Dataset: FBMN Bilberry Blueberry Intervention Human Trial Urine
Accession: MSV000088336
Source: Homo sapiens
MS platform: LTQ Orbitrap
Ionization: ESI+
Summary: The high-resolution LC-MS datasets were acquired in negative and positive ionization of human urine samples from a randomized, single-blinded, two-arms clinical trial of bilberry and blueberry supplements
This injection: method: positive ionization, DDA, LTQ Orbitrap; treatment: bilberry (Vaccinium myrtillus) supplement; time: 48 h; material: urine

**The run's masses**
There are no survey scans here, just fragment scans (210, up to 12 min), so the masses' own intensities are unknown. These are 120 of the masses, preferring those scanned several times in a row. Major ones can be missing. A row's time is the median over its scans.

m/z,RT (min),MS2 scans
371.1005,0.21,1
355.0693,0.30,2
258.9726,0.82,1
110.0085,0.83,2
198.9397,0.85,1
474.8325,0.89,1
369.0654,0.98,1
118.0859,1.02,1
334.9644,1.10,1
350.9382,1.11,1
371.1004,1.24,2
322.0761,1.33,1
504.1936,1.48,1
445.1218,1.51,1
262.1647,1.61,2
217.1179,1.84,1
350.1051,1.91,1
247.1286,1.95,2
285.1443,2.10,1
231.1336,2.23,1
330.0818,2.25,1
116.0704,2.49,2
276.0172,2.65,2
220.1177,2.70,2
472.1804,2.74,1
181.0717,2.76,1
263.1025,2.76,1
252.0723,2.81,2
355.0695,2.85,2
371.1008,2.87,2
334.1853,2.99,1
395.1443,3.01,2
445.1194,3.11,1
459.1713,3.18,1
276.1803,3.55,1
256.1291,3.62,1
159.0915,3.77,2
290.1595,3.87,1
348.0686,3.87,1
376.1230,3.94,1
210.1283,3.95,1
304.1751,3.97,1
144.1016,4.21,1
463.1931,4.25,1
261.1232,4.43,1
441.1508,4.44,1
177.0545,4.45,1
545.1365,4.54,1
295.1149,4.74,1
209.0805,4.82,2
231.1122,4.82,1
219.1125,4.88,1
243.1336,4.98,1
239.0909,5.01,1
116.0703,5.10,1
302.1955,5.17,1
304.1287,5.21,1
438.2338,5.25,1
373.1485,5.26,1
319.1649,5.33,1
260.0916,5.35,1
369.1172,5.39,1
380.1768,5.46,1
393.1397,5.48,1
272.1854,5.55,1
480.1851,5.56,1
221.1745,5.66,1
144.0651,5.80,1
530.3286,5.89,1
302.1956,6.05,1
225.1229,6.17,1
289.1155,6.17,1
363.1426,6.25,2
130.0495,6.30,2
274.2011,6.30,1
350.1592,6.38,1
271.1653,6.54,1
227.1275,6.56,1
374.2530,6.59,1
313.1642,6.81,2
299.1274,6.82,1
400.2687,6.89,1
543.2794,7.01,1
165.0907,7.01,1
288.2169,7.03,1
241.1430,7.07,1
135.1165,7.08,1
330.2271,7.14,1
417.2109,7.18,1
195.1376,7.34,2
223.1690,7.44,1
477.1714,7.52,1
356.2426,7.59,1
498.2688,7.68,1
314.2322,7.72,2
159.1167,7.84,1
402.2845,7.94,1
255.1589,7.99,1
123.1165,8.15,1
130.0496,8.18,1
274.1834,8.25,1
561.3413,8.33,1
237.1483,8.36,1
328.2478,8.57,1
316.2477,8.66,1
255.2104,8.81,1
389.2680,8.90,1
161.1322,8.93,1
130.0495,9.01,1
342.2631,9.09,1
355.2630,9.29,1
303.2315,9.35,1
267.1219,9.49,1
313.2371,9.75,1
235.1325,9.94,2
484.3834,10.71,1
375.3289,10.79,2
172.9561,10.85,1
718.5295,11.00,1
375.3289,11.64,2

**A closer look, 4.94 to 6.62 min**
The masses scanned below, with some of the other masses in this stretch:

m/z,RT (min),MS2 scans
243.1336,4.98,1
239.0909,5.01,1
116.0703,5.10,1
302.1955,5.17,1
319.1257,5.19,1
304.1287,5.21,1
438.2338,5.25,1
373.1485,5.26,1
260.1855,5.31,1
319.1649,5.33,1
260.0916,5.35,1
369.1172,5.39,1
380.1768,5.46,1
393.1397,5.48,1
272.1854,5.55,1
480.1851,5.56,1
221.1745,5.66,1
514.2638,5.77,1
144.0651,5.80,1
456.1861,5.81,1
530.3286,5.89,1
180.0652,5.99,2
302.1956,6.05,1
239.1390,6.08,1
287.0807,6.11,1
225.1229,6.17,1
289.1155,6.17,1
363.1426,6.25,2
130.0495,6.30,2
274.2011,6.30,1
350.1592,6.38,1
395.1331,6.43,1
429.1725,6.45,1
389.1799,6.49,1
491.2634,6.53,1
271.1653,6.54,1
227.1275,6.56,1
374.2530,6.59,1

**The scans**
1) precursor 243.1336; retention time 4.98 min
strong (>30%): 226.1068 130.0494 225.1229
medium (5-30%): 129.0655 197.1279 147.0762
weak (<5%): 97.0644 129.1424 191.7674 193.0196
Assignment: Likely formula C11H18N2O4 ([M+H]+, ion C11H19N2O4+). Estimated probability 0.86. Class: Carboxylic acids and derivatives.
Peak formulas, by exact mass: 226.1068 C11H16NO4+ (NH3 lost) | 225.1229 C11H17N2O3+ (H2O lost) | 197.1279 C10H17N2O2+ (CH2O2 lost) | 147.0762 C5H11N2O3+ (C6H8O lost) | 130.0494 C5H8NO3+ | 129.0655 C5H9N2O2+ | 97.0644 C6H9O+

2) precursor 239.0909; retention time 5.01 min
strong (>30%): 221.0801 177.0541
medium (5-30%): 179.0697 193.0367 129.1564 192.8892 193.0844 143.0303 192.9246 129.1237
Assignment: Likely formula C12H14O5 ([M+H]+, ion C12H15O5+). Estimated probability 0.86.
Peak formulas, by exact mass: 221.0801 C12H13O4+ (H2O lost) | 179.0697 C10H11O3+ (C2H4O2 lost) | 177.0541 C10H9O3+ (C2H6O2 lost)
Structure candidates for C12H14O5 [M+H]+, most likely first: 0.09 3,4,5-Trimethoxycinnamic acid, COc1cc(C=CC(=O)O)cc(OC)c1OC | 0.07 Radicinol, CC=Cc1cc2c(c(=O)o1)C(O)C(O)C(C)O2 | 0.84 something else

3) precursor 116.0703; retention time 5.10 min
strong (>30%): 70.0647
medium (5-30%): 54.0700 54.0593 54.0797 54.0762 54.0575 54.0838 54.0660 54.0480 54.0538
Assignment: [M+H]+ of C5H9NO2; a weak lead is Proline, O=C(O)C1CCCN1 or something close to it. Estimated probability 0.58. Class: Carboxylic acids and derivatives.
Peak formulas, by exact mass: 70.0647 C4H8N+ (CH2O2 lost)
Structure candidates for C5H9NO2 [M+H]+, most likely first: 0.47 Proline, O=C(O)C1CCCN1 | 0.53 something else

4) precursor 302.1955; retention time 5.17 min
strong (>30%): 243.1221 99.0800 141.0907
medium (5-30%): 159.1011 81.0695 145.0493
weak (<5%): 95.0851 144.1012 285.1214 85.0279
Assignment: The ion is C15H28NO5+. Estimated probability 1.00.
Peak formulas, by exact mass: 243.1221 C12H19O5+ (C3H9N lost) | 159.1011 C8H15O3+ | 145.0493 C6H9O4+ | 141.0907 C8H13O2+ | 99.0800 C6H11O+ | 95.0851 C7H11+ | 81.0695 C6H9+

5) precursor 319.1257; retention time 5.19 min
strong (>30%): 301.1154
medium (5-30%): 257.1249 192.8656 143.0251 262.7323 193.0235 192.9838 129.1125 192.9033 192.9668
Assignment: Ion formula probably C14H20N2NaO5+. Another ion of the same compound would help confirm this. Estimated probability 0.57.
Peak formulas, by exact mass: 301.1154 C14H18N2NaO4+ (H2O lost) | 257.1249 C13H18N2NaO2+ (CH2O3 lost) | 193.0235 C8H5N2O4+

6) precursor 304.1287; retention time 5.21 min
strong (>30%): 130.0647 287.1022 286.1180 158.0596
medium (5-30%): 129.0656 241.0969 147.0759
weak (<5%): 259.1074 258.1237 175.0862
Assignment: Likely formula C15H17N3O4 ([M+H]+, ion C15H18N3O4+). Estimated probability 0.99. Class: Carboxylic acids and derivatives.
Peak formulas, by exact mass: 287.1022 C15H15N2O4+ (NH3 lost) | 286.1180 C15H16N3O3+ (H2O lost) | 259.1074 C14H15N2O3+ (CH3NO lost) | 258.1237 C14H16N3O2+ (CH2O2 lost) | 241.0969 C14H13N2O2+ (CH5NO2 lost) | 158.0596 C10H8NO+ | 147.0759 C5H11N2O3+ | 130.0647 C9H8N+ | 129.0656 C5H9N2O2+
Structure candidates for C15H17N3O4 [M+H]+, most likely first: 0.38 indol-3-ylacetylglutamine, NC(=O)CCC(NC(=O)Cc1c[nH]c2ccccc12)C(=O)O | 0.04 NC(=O)CCC(NC(=O)Cc1cc2ccccc2[nH]1)C(=O)O | 0.58 something else

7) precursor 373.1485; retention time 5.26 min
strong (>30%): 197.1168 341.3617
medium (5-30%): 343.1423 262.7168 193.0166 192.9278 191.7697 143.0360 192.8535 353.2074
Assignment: Ion formula probably C17H25O9+.

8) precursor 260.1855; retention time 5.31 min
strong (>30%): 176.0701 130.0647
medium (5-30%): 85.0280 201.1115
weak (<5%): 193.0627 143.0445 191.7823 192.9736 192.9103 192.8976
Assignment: The ion is C13H26NO4+. A better scan would help confirm this. Some main peaks are unassigned, so the spectrum may be mixed.

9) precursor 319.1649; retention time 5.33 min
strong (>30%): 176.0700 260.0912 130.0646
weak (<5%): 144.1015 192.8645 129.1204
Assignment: Likely formula C17H22N2O4 ([M+H]+, ion C17H23N2O4+). Estimated probability 0.76.
Peak formulas, by exact mass: 260.0912 C14H14NO4+ (C3H9N lost) | 176.0700 C10H10NO2+ | 130.0646 C9H8N+
Structure candidates for C17H22N2O4 [M+H]+, most likely first: 0.49 C[N+](C)(C)CC(CC(=O)[O-])OC(=O)Cc1c[nH]c2ccccc12 | 0.51 something else

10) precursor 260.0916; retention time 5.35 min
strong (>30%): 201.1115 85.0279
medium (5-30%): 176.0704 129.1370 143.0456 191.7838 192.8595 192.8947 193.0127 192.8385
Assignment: Ion formula probably C14H14NO4+. A better scan would help confirm this. Some main peaks are unassigned, so the spectrum may be mixed.

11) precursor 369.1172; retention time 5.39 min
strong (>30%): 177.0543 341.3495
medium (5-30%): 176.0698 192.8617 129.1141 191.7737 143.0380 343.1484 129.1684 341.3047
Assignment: [M+H]+ of C17H20O9; a weak lead is 3-O-Feruloylquinic acid, COc1cc(C=CC(=O)OC2CC(O)(C(=O)O)CC(O)C2O)ccc1O or something close to it. Some main peaks are unassigned, so the spectrum may be mixed.

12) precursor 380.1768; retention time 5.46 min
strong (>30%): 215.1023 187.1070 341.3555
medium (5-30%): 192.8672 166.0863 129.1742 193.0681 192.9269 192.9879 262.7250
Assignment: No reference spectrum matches. Formula: undetermined.

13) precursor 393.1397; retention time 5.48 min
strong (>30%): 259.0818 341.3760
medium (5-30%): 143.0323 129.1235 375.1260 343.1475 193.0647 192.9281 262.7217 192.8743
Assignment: Ion formula probably C17H21N4O7+.

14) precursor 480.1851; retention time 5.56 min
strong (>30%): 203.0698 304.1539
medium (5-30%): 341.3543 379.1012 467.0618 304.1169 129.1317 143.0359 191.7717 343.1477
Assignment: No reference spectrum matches. Formula candidates: C23H30NO10+, score 0.37. Mass differences fit C6H8O6 to 304.1539.

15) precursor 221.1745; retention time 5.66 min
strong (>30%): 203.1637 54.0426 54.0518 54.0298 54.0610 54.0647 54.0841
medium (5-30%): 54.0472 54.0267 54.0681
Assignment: Ion formula probably C11H25O4+. Some main peaks are unassigned, so the spectrum may be mixed.

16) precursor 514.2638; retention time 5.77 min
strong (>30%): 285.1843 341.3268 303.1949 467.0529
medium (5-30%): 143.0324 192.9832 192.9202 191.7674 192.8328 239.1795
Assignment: Ion formula probably C25H40NO10+. Some main peaks are unassigned, so the spectrum may be mixed.

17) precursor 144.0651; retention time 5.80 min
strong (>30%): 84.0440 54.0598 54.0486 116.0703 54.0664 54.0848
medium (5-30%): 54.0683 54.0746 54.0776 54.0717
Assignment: Ion formula probably C6H10NO3+. Some main peaks are unassigned, so the spectrum may be mixed.

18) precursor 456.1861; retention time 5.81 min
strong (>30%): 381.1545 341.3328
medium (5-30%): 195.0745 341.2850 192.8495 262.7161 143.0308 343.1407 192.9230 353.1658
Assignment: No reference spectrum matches. Formula: undetermined. Mass differences fit C2H5NO2 to 381.1545.

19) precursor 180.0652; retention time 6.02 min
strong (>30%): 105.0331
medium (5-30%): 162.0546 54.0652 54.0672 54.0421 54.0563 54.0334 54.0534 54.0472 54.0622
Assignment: [M+H]+ of C9H9NO3; a weak lead is Hippuric acid, O=C(O)CNC(=O)c1ccccc1 or something close to it. Estimated probability 0.66. Class: Benzene and substituted derivatives.
Peak formulas, by exact mass: 162.0546 C9H8NO2+ (H2O lost) | 105.0331 C7H5O+ (C2H5NO2 lost) | 54.0334 C3H4N+
Structure candidates for C9H9NO3 [M+H]+, most likely first: 0.38 Hippuric acid, O=C(O)CNC(=O)c1ccccc1 | 0.62 something else

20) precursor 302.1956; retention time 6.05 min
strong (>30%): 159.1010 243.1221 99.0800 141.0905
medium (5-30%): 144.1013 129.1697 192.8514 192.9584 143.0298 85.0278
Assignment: A weak lead: CAR 8:1;O, C15H27NO5, [M+H]+. Estimated probability 0.54.
Peak formulas, by exact mass: 243.1221 C12H19O5+ (C3H9N lost) | 159.1010 C8H15O3+ | 144.1013 C7H14NO2+ | 141.0905 C8H13O2+ | 99.0800 C6H11O+ | 85.0278 C4H5O2+

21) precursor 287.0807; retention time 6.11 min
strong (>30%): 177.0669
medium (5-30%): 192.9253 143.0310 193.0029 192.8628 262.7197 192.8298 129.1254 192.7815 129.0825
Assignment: Ion formula probably C9H21O6P2+. Estimated probability 0.64.
Peak formulas, by exact mass: 193.0029 C2H11O6P2+ (C7H10 lost) | 177.0669 C7H14O3P+
Structure candidates for C9H20O6P2 [M+H]+, most likely first: 0.38 CCC1(COP(C)(=O)OC)COP(C)(=O)OC1 | 0.62 something else

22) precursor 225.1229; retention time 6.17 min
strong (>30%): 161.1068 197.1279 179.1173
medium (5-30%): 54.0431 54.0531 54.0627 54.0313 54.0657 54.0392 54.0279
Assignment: Likely formula C11H16N2O3 ([M+H]+, ion C11H17N2O3+). A better scan would help confirm this. Estimated probability 0.79.
Peak formulas, by exact mass: 197.1279 C10H17N2O2+ (CO lost) | 179.1173 C10H15N2O+ (CH2O2 lost) | 161.1068 C10H13N2+ (CH2O2 + H2O lost)

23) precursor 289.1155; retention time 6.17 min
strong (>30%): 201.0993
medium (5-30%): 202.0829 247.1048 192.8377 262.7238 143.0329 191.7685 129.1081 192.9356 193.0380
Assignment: Ion formula probably C13H18N2NaO4+.

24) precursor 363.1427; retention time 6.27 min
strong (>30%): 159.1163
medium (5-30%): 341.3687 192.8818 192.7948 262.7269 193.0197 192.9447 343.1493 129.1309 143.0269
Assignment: Ion formula probably C19H23O7+. A better scan would help confirm this. Estimated probability 0.76.
Peak formulas, by exact mass: 159.1163 C12H15+

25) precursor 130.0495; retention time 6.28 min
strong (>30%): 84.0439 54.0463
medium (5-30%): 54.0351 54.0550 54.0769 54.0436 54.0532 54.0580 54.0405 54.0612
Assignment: Likely formula C5H7NO3 ([M+H]+, ion C5H8NO3+). Some main peaks are unassigned, so the spectrum may be mixed.

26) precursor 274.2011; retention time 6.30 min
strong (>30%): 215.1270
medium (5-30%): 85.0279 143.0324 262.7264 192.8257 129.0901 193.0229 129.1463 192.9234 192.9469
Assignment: The ion is C14H28NO4+. Estimated probability 0.97.
Peak formulas, by exact mass: 215.1270 C11H19O4+ (C3H9N lost) | 129.0901 C7H13O2+ | 85.0279 C4H5O2+

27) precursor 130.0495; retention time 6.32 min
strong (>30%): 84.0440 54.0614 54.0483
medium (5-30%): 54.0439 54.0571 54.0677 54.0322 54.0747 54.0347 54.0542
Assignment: Likely formula C5H7NO3 ([M+H]+, ion C5H8NO3+). Some main peaks are unassigned, so the spectrum may be mixed.

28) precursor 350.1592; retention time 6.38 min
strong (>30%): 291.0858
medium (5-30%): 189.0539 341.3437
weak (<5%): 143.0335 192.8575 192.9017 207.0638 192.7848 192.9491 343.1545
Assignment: Ion formula probably C18H24NO6+. Estimated probability 0.57.
Peak formulas, by exact mass: 291.0858 C15H15O6+ (C3H9N lost) | 189.0539 C11H9O3+

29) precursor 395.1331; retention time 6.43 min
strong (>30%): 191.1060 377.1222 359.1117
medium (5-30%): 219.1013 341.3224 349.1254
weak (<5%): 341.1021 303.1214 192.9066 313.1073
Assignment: The ion is C19H23O9+. Estimated probability 0.98.
Peak formulas, by exact mass: 377.1222 C19H21O8+ (H2O lost) | 359.1117 C19H19O7+ (2 H2O lost) | 341.1021 C19H17O6+ (3 H2O lost) | 313.1073 C18H17O5+ | 303.1214 C17H19O5+ (C2H4O4 lost) | 219.1013 C13H15O3+ | 191.1060 C12H15O2+

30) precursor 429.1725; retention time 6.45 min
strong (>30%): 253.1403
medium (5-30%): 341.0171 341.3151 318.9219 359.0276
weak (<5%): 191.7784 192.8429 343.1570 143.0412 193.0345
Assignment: Likely formula C18H30O10 ([M+Na]+, ion C18H30NaO10+). Another ion of the same compound would help confirm this. Estimated probability 0.86.
Peak formulas, by exact mass: 253.1403 C12H22NaO4+

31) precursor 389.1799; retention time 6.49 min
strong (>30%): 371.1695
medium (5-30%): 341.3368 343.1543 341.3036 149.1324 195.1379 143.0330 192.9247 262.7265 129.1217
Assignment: Ion formula probably C18H29O9+. Another ion of the same compound would help confirm this. Estimated probability 0.63.
Peak formulas, by exact mass: 371.1695 C18H27O8+ (H2O lost) | 195.1379 C12H19O2+ | 149.1324 C11H17+

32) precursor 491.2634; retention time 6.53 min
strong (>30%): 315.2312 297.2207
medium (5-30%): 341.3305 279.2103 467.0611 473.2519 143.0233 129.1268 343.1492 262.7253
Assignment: Likely formula C27H38O8 ([M+H]+, ion C27H39O8+). Estimated probability 0.78.
Peak formulas, by exact mass: 473.2519 C27H37O7+ (H2O lost) | 315.2312 C21H31O2+ | 297.2207 C21H29O+ | 279.2103 C21H27+ | 129.1268 C8H17O+

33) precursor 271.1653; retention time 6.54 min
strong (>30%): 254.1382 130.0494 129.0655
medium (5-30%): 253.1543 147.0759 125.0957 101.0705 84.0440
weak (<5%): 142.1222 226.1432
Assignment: Probably FA 8:1 amide of glutamine, C13H22N2O4, as [M+H]+. Estimated probability 0.73.
Peak formulas, by exact mass: 254.1382 C13H20NO4+ (NH3 lost) | 253.1543 C13H21N2O3+ (H2O lost) | 147.0759 C5H11N2O3+ | 130.0494 C5H8NO3+ | 129.0655 C5H9N2O2+ | 125.0957 C8H13O+ | 101.0705 C4H9N2O+ | 84.0440 C4H6NO+

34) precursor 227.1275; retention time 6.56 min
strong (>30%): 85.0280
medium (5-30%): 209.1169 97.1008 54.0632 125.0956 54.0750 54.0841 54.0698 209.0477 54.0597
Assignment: Likely formula C12H18O4 ([M+H]+, ion C12H19O4+). Estimated probability 0.81.
Peak formulas, by exact mass: 209.1169 C12H17O3+ (H2O lost) | 125.0956 C8H13O+ | 97.1008 C7H13+ | 85.0280 C4H5O2+

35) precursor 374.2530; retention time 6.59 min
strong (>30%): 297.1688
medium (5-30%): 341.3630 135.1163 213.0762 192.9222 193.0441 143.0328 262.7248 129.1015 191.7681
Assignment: Ion formula probably C19H36NO6+. Estimated probability 0.59.
Peak formulas, by exact mass: 297.1688 C16H25O5+ | 135.1163 C10H15+

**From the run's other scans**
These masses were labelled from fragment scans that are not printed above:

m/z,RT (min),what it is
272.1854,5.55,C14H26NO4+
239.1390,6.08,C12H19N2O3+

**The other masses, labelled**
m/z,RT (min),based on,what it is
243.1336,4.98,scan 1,probably C11H18N2O4 [M+H]+
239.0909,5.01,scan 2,probably C12H14O5 [M+H]+
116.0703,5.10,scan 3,"tentatively Proline or an isomer, C5H9NO2 [M+H]+"
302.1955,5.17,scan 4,C15H28NO5+
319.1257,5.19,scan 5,tentatively C14H20N2NaO5+
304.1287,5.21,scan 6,probably C15H17N3O4 [M+H]+
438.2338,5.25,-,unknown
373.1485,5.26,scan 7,tentatively C17H25O9+
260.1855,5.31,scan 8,probably C13H26NO4+ (the spectrum may be mixed)
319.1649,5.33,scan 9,probably C17H22N2O4 [M+H]+
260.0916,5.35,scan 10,tentatively C14H14NO4+ (the spectrum may be mixed)
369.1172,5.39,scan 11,"tentatively 3-O-Feruloylquinic acid or an isomer, C17H20O9 [M+H]+ (the spectrum may be mixed)"
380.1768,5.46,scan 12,unknown
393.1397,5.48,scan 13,tentatively C17H21N4O7+
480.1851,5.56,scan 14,unknown
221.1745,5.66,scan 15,tentatively C11H25O4+ (the spectrum may be mixed)
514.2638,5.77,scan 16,tentatively C25H40NO10+ (the spectrum may be mixed)
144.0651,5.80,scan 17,tentatively C6H10NO3+ (the spectrum may be mixed)
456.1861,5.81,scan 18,unknown
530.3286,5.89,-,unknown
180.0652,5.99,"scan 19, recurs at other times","tentatively Hippuric acid or an isomer, C9H9NO3 [M+H]+ (perhaps background, or a peak's tail)"
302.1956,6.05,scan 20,"tentatively CAR 8:1;O, C15H27NO5 [M+H]+"
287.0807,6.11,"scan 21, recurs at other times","tentatively C9H21O6P2+ (perhaps background, or a peak's tail)"
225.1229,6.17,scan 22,probably C11H16N2O3 [M+H]+
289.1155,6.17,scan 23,tentatively C13H18N2NaO4+
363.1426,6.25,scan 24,tentatively C19H23O7+
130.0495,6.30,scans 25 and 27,probably C5H7NO3 [M+H]+ (the spectrum may be mixed)
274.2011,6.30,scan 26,C14H28NO4+
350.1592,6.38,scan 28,tentatively C18H24NO6+
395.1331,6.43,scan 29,C19H23O9+
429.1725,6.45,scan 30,probably C18H30O10 [M+Na]+
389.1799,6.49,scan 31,tentatively C18H29O9+
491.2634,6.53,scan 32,probably C27H38O8 [M+H]+
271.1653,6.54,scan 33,"likely FA 8:1 amide of glutamine, C13H22N2O4 [M+H]+"
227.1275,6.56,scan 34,probably C12H18O4 [M+H]+
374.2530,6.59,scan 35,tentatively C19H36NO6+